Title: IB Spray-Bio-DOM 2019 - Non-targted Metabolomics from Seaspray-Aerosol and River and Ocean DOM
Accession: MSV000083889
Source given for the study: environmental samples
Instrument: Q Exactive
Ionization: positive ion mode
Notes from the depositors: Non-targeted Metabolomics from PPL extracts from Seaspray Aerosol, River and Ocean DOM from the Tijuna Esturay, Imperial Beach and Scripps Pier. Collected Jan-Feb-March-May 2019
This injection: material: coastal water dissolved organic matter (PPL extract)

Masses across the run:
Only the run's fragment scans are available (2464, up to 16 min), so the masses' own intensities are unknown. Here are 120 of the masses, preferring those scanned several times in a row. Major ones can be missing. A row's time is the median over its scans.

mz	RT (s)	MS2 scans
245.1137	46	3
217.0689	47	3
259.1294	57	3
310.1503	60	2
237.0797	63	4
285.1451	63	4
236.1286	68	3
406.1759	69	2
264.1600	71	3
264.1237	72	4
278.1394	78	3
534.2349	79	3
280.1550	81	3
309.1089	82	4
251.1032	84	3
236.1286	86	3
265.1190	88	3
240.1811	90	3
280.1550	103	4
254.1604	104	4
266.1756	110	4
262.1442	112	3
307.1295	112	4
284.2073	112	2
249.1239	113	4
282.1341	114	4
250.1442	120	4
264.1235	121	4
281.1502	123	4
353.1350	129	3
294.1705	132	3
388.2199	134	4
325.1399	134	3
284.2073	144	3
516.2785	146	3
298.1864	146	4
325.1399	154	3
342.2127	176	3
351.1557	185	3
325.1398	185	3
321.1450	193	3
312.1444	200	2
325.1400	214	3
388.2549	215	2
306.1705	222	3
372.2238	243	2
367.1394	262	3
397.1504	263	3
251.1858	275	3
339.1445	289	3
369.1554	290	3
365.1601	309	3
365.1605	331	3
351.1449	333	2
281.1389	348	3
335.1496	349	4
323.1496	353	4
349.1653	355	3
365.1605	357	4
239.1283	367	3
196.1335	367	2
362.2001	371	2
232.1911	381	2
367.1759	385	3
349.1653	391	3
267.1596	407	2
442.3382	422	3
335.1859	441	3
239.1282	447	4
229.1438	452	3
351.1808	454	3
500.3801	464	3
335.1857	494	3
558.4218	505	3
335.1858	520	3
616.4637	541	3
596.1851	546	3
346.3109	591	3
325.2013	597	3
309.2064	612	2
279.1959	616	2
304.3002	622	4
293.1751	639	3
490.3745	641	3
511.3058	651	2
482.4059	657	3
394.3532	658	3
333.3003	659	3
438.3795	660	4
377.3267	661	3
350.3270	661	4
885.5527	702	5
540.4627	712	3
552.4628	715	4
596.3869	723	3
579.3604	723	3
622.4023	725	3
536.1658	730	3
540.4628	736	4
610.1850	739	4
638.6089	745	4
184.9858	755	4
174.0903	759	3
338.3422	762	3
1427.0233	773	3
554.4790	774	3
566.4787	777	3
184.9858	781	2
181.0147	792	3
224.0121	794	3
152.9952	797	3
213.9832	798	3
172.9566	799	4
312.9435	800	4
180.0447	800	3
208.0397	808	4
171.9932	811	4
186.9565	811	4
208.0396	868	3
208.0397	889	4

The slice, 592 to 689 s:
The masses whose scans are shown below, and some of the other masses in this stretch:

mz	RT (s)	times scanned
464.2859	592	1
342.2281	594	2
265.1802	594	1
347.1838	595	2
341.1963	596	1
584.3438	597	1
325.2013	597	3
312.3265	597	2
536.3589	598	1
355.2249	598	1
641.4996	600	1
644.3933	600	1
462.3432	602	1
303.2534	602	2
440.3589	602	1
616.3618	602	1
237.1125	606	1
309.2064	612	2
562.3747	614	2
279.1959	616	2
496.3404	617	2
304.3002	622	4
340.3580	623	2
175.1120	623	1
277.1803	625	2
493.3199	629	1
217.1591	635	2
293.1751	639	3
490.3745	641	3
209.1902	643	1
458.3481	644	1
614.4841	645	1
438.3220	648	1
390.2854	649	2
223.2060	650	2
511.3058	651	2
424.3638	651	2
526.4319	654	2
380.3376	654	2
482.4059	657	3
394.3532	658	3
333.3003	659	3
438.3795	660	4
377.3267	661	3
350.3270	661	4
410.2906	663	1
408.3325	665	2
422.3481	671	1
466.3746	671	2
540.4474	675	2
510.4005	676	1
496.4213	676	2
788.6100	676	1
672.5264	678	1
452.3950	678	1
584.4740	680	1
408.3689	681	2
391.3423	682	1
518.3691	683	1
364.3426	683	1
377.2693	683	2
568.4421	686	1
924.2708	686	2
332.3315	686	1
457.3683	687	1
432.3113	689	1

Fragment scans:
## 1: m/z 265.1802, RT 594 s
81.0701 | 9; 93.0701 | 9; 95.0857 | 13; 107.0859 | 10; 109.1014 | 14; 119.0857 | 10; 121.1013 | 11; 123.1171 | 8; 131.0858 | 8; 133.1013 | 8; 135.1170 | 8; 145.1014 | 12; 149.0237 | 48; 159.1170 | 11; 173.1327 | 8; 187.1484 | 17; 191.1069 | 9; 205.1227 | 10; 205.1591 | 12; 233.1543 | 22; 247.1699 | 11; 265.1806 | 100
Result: Likely formula C16H24O3 ([M+H]+, ion C16H25O3+). Confidence 0.85.

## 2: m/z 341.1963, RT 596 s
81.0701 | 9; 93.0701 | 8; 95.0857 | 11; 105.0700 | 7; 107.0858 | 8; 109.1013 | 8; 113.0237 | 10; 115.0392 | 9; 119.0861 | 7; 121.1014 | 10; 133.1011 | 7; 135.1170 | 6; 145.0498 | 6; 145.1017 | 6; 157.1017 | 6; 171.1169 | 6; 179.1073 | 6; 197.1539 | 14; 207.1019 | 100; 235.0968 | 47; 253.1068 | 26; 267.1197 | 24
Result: Likely formula C18H28O6 ([M+H]+, ion C18H29O6+). Confidence 0.84.

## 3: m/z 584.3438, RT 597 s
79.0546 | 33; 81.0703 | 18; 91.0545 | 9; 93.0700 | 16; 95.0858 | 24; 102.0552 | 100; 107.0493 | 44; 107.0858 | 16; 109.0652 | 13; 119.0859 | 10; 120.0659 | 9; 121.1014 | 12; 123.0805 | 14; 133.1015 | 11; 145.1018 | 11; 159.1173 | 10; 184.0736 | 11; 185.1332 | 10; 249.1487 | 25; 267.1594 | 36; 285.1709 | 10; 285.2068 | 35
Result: Ranked ion formulas (unconfirmed): C30H50NO10+, score 0.86. Small ions: 107.0493 C7H7O+, 102.0552 C4H8NO2+, 95.0858 C7H11+, 81.0703 C6H9+, 79.0546 C6H7+.

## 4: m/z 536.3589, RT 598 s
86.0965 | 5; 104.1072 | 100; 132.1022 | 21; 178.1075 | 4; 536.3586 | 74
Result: Likely LDGCC 20:5, CCC=CCC=CCC=CCC=CCC=CCCCC(=O)OCC(O)COC(OCC[N+](C)(C)C)C(=O)[O-] or a close isomer (C30H49NO7, [M+H]+). This scan alone may not settle the call. Confidence 0.73.
Possible structures for C30H49NO7 [M+H]+ (probability): 22% LDGCC 20:5, CCC=CCC=CCC=CCC=CCC=CCCCC(=O)OCC(O)COC(OCC[N+](C)(C)C)C(=O)[O-]; 78% not listed

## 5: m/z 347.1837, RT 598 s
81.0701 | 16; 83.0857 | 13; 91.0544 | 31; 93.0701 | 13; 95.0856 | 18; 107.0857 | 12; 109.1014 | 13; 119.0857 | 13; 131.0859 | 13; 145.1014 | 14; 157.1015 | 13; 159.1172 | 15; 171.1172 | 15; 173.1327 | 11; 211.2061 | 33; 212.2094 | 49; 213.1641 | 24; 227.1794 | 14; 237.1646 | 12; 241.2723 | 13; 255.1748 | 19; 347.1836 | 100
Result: Best ion formula, uncertain: C18H28NaO5+. Confidence 0.75.

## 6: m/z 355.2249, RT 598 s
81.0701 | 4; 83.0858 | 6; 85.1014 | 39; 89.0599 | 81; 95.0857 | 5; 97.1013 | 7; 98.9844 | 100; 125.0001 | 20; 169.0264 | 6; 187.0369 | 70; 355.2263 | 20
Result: [M+H]+ of C16H35O6P; a weak lead is 2-(2-dodecoxyethoxy)ethyl dihydrogen phosphate, CCCCCCCCCCCCOCCOCCOP(=O)(O)O or something close to it. Confidence 0.51. Likely class: Organic phosphoric acids and derivatives.
Possible structures for C16H35O6P [M+H]+ (probability): 27% 2-(2-dodecoxyethoxy)ethyl dihydrogen phosphate, CCCCCCCCCCCCOCCOCCOP(=O)(O)O; 73% not listed

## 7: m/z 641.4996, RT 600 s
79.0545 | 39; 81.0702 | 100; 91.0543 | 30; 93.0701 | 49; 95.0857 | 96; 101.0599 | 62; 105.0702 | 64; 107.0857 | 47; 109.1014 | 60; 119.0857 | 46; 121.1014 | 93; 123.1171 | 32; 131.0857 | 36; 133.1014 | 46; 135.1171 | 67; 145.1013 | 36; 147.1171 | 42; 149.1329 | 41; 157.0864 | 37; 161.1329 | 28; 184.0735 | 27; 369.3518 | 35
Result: Likely formula C37H68O8 ([M+H]+, ion C37H69O8+). Confidence 0.89.

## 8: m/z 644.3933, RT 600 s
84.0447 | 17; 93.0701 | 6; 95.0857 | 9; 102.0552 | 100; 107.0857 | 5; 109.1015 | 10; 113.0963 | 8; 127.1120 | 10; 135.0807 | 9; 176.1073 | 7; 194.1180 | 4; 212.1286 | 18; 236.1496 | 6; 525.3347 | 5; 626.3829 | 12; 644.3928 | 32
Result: Ranked ion formulas (unconfirmed): C33H59NO9P+, score 0.71; C38H55NNaO6+, score 0.14. Top candidate: [M+H]+ of C33H58NO9P. Mass differences fit H2O to 626.3829. Small ions: 135.0807 C9H11O+, 127.1120 C8H15O+, 109.1015 C8H13+, 102.0552 C4H8NO2+, 84.0447 C4H6NO+. Often a marker: 84.0447 (glutamate or glutamine fragment); isomers are possible.

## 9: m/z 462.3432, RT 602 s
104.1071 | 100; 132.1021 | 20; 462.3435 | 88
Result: [M+H]+ of C24H47NO7; a weak lead is LDGCC 14:0, CCCCCCCCCCCCCC(=O)OCC(O)COC(OCC[N+](C)(C)C)C(=O)[O-] or something close to it. Confidence 0.63.

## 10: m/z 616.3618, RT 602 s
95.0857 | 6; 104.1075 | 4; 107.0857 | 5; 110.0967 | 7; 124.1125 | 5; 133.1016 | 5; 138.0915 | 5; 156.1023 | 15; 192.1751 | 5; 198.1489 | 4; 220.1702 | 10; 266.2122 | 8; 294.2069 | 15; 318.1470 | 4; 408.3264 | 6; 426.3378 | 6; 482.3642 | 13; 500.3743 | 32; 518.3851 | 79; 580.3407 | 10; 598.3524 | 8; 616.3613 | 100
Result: Ranked ion formulas (unconfirmed): C33H55KNO7+, score 0.27. Mass differences fit H2O to 598.3524, 2 H2O to 580.3407, H3PO4 to 518.3851. Small ions: 156.1023 C8H14NO2+, 124.1125 C8H14N+, 110.0967 C7H12N+, 107.0857 C8H11+, 95.0857 C7H11+.

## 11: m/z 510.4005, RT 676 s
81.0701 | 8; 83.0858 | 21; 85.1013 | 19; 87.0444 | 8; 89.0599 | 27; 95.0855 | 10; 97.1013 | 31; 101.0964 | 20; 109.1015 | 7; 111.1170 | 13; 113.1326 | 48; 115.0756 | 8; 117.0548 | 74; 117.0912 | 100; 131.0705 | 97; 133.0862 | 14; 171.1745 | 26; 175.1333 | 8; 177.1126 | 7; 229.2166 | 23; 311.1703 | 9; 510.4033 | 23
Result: Likely formula C26H52O8 ([M+NH4]+, ion C26H56NO8+). Confidence 0.78.

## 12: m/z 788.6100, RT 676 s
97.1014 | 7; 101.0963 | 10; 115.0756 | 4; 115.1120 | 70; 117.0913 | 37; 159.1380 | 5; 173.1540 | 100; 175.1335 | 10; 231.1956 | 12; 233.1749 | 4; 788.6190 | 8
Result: Likely formula C40H82O13 ([M+NH4]+, ion C40H86NO13+). Confidence 0.87. Likely class: Organooxygen compounds.
Possible structures for C40H82O13 [M+NH4]+ (probability): 49% CCCCOCC(C)OCC(C)OCC(C)OCC(C)OCC(C)OCC(C)OCC(C)OCC(C)OCC(C)OCC(C)OCC(C)OCC(C)O; 15% CCCCOC(C)COC(C)COC(C)COC(C)COC(C)COC(C)COC(C)COC(C)COC(C)COC(C)COC(C)COC(C)CO; 36% not listed

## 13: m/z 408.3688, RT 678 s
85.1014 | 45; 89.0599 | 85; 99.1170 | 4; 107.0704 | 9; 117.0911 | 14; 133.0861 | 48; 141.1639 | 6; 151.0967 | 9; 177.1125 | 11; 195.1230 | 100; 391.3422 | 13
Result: Likely formula C22H46O5 ([M+NH4]+, ion C22H50NO5+). Confidence 0.98.
Possible structures for C22H46O5 [M+NH4]+ (probability): 25% CCCCCCCCCCOCC(C)OCC(C)OCC(C)OCC(C)O; 14% 2-[2-[2-(2-tetradecoxyethoxy)ethoxy]ethoxy]ethanol, CCCCCCCCCCCCCCOCCOCCOCCOCCO; 10% 1-[2-[2-[2-(2-butoxyethoxy)ethoxy]ethoxy]ethoxy]decane, CCCCCCCCCCOCCOCCOCCOCCOCCCC; 51% not listed

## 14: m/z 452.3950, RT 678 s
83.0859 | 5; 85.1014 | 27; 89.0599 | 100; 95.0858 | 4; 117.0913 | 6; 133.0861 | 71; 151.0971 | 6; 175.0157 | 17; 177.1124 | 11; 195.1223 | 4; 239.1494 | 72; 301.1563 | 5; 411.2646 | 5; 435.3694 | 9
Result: [M+NH4]+ of C24H50O6; a weak lead is CCCCCCCCCCCCCCOCCOCCOCCOCCOCCO or something close to it. Confidence 0.52. Likely class: Organooxygen compounds.
Possible structures for C24H50O6 [M+NH4]+ (probability): 42% CCCCCCCCCCCCCCOCCOCCOCCOCCOCCO; 58% not listed

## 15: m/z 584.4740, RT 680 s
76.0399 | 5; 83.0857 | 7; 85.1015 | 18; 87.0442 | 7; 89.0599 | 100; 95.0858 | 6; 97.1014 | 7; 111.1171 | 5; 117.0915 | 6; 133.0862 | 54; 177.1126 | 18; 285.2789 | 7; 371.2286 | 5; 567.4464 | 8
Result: [M+NH4]+ of C30H62O9; a weak lead is CCCCCCCCCCCCCCOCCOCCOCCOCCOCCOCCOCCOCCO or something close to it. Confidence 0.53.
Possible structures for C30H62O9 [M+NH4]+ (probability): 44% CCCCCCCCCCCCCCOCCOCCOCCOCCOCCOCCOCCOCCO; 56% not listed

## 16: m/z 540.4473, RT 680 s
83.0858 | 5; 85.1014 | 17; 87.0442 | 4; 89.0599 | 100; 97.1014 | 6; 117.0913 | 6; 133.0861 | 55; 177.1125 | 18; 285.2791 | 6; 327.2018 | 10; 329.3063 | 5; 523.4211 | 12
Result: [M+NH4]+ of C28H58O8; a weak lead is CCCCCCCCCCCCCCOCCOCCOCCOCCOCCOCCOCCO or something close to it. Confidence 0.52.
Possible structures for C28H58O8 [M+NH4]+ (probability): 50% CCCCCCCCCCCCCCOCCOCCOCCOCCOCCOCCOCCO; 50% not listed

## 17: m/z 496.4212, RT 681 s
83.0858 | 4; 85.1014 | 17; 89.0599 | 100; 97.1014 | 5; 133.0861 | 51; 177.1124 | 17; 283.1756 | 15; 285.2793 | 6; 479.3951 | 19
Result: [M+NH4]+ of C26H54O7; a weak lead is 3,6,9,12,15,18-Hexaoxadotriacontan-1-ol, CCCCCCCCCCCCCCOCCOCCOCCOCCOCCOCCO or something close to it. Confidence 0.52. Likely class: Organooxygen compounds.
Possible structures for C26H54O7 [M+NH4]+ (probability): 46% 3,6,9,12,15,18-Hexaoxadotriacontan-1-ol, CCCCCCCCCCCCCCOCCOCCOCCOCCOCCOCCO; 54% not listed

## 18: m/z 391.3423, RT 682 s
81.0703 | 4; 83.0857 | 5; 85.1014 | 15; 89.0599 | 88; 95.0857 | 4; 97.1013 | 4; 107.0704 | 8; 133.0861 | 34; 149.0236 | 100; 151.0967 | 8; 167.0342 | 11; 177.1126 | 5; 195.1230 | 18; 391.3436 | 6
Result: Comes out with scan 13, and together they fit one molecule, C22H46O5, as [M+NH4]+ there and [M+H]+ here. The ion is then C22H47O5+.

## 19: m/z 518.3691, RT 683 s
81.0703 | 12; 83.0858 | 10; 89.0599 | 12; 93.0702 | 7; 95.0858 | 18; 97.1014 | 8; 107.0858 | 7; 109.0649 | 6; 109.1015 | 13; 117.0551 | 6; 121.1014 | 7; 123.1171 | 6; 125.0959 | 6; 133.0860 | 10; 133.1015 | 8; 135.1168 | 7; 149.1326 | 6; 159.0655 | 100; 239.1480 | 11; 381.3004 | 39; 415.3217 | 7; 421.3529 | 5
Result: Best ion formula, uncertain: C27H52NO8+. Confidence 0.57.
Possible structures for C27H48O8 [M+NH4]+ (probability): 15% 2,3-diacetyloxypropyl 12-acetyloxyoctadecanoate, CCCCCCC(CCCCCCCCCCC(=O)OCC(COC(C)=O)OC(C)=O)OC(C)=O; 9% 1,3-diacetyloxypropan-2-yl 10-acetyloxyoctadecanoate, CCCCCCCCC(CCCCCCCCC(=O)OC(COC(C)=O)COC(C)=O)OC(C)=O; 9% 2,3-diacetyloxypropyl 9-acetyloxyoctadecanoate, CCCCCCCCCC(CCCCCCCC(=O)OCC(COC(C)=O)OC(C)=O)OC(C)=O; 6% 1,3-diacetyloxypropan-2-yl 12-acetyloxyoctadecanoate, CCCCCCC(CCCCCCCCCCC(=O)OC(COC(C)=O)COC(C)=O)OC(C)=O; 5% 1,3-diacetyloxypropan-2-yl 9-acetyloxyoctadecanoate, CCCCCCCCCC(CCCCCCCC(=O)OC(COC(C)=O)COC(C)=O)OC(C)=O; 56% not listed

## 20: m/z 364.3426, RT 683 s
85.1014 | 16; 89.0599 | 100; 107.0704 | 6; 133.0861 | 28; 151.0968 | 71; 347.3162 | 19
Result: [M+NH4]+ of C20H42O4; a weak lead is 2-[2-(2-tetradecoxyethoxy)ethoxy]ethanol, CCCCCCCCCCCCCCOCCOCCOCCO or something close to it. Confidence 0.53. Likely class: Organooxygen compounds.
Possible structures for C20H42O4 [M+NH4]+ (probability): 45% 2-[2-(2-tetradecoxyethoxy)ethoxy]ethanol, CCCCCCCCCCCCCCOCCOCCOCCO; 55% not listed

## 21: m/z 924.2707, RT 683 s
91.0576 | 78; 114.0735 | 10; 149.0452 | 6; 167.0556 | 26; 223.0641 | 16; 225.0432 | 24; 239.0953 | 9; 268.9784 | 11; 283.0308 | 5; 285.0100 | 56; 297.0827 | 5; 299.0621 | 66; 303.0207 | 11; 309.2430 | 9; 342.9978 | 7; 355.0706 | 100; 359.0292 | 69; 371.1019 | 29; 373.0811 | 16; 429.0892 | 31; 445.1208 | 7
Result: Likely siloxane background ion. Confidence 0.95.

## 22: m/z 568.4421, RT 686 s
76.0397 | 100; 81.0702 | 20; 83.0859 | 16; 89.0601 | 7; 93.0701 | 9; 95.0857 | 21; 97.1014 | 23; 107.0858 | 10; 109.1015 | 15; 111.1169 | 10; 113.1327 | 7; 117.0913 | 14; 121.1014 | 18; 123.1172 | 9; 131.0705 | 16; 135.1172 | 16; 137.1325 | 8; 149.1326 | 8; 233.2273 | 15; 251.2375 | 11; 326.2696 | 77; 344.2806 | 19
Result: The ion is C29H62NO9+. This scan alone may not settle the call. Confidence 0.95.

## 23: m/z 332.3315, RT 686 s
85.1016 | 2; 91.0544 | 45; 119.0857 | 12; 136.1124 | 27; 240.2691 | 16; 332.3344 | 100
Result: Ranked ion formulas (unconfirmed): C23H42N+, score 0.89. Small ions: 136.1124 C9H14N+, 119.0857 C9H11+, 91.0544 C7H7+. Often a marker: 91.0544 (benzyl or tropylium); isomers are possible.

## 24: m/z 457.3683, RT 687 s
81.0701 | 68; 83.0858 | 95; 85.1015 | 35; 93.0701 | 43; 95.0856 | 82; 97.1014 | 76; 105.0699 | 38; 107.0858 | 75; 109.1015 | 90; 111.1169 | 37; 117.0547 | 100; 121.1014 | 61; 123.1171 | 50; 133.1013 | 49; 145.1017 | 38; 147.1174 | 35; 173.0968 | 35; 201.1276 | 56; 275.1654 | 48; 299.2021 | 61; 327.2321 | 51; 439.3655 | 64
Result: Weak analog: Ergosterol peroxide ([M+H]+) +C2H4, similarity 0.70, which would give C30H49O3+. Ranked ion formulas (unconfirmed): C30H49O3+, score 0.87. Small ions: 117.0547 C5H9O3+, 109.1015 C8H13+, 97.1014 C7H13+, 95.0856 C7H11+, 83.0858 C6H11+.

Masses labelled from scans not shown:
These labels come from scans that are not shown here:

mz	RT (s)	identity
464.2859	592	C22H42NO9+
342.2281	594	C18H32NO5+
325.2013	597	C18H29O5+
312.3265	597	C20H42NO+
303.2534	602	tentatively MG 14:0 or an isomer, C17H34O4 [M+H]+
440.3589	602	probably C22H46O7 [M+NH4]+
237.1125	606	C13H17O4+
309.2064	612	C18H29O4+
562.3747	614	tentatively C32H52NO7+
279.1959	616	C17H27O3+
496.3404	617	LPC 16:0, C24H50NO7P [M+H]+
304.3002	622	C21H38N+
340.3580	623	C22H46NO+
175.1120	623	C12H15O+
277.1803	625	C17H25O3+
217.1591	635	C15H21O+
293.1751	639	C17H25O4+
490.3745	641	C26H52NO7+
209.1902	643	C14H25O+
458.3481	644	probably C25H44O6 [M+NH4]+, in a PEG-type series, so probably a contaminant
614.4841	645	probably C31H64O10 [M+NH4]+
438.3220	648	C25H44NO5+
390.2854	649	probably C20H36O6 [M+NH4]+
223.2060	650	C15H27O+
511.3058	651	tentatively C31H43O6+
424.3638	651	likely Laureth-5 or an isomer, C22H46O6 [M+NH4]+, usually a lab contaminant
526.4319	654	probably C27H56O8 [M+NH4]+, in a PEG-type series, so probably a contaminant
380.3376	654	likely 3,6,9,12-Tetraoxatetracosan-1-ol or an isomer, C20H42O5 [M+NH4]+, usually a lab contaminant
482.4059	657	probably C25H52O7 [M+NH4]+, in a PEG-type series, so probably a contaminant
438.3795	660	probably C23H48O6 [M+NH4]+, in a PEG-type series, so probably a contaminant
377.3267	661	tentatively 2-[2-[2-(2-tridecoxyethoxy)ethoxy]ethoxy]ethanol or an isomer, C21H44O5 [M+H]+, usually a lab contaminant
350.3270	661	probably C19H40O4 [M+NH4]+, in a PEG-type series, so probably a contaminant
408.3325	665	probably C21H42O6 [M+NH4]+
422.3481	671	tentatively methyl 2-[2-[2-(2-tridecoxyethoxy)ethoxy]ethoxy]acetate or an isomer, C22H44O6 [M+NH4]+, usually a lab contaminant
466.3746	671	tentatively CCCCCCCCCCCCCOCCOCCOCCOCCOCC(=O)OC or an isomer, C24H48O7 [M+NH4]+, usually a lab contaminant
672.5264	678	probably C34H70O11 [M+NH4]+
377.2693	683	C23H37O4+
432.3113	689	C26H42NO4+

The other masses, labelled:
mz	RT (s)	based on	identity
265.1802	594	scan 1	probably C16H24O3 [M+H]+
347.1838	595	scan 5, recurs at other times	tentatively C18H28NaO5+ (perhaps background, or a peak's tail)
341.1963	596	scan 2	probably C18H28O6 [M+H]+
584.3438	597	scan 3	unknown
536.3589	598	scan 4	likely LDGCC 20:5 or an isomer, C30H49NO7 [M+H]+
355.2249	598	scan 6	tentatively 2-(2-dodecoxyethoxy)ethyl dihydrogen phosphate or an isomer, C16H35O6P [M+H]+, usually a lab contaminant
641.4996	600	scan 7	probably C37H68O8 [M+H]+
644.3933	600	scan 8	unknown
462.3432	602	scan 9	tentatively LDGCC 14:0 or an isomer, C24H47NO7 [M+H]+
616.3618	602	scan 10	unknown
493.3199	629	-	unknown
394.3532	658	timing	probably [M+NH4]+ of the molecule that gives 377.3267 (C21H44O5), usually a lab contaminant
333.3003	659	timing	probably [M+H]+ of the molecule that gives 350.3270 (C19H40O4), in a PEG-type series, so probably a contaminant
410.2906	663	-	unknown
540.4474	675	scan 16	tentatively CCCCCCCCCCCCCCOCCOCCOCCOCCOCCOCCOCCO or an isomer, C28H58O8 [M+NH4]+, usually a lab contaminant
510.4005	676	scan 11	probably C26H52O8 [M+NH4]+, in a PEG-type series, so probably a contaminant
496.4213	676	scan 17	tentatively 3,6,9,12,15,18-Hexaoxadotriacontan-1-ol or an isomer, C26H54O7 [M+NH4]+, usually a lab contaminant
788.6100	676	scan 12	probably C40H82O13 [M+NH4]+
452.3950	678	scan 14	tentatively CCCCCCCCCCCCCCOCCOCCOCCOCCOCCO or an isomer, C24H50O6 [M+NH4]+, usually a lab contaminant
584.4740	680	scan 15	tentatively CCCCCCCCCCCCCCOCCOCCOCCOCCOCCOCCOCCOCCO or an isomer, C30H62O9 [M+NH4]+, usually a lab contaminant
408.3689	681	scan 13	probably C22H46O5 [M+NH4]+, in a PEG-type series, so probably a contaminant
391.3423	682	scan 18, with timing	probably [M+H]+ of the molecule that gives 408.3689 (C22H46O5), in a PEG-type series, so probably a contaminant
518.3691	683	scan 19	tentatively C27H52NO8+
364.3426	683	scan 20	tentatively 2-[2-(2-tetradecoxyethoxy)ethoxy]ethanol or an isomer, C20H42O4 [M+NH4]+, usually a lab contaminant
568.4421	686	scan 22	probably C29H62NO9+
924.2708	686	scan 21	probably a siloxane background ion
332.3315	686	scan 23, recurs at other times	unknown (perhaps background, or a peak's tail)
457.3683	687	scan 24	unknown

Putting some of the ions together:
- At 661 s, 2 masses probably come from one molecule, tentatively 2-[2-[2-(2-tridecoxyethoxy)ethoxy]ethoxy]ethanol or an isomer (C21H44O5), usually a lab contaminant: 377.3267 [M+H]+ and 394.3532 [M+NH4]+.
- At 661 s, 2 masses probably come from one molecule, C19H40O4, in a PEG-type series, so probably a contaminant: 350.3270 [M+NH4]+ and 333.3003 [M+H]+.
- At 681 s, 2 masses probably come from one molecule, C22H46O5, in a PEG-type series, so probably a contaminant: 408.3689 [M+NH4]+ and 391.3423 [M+H]+.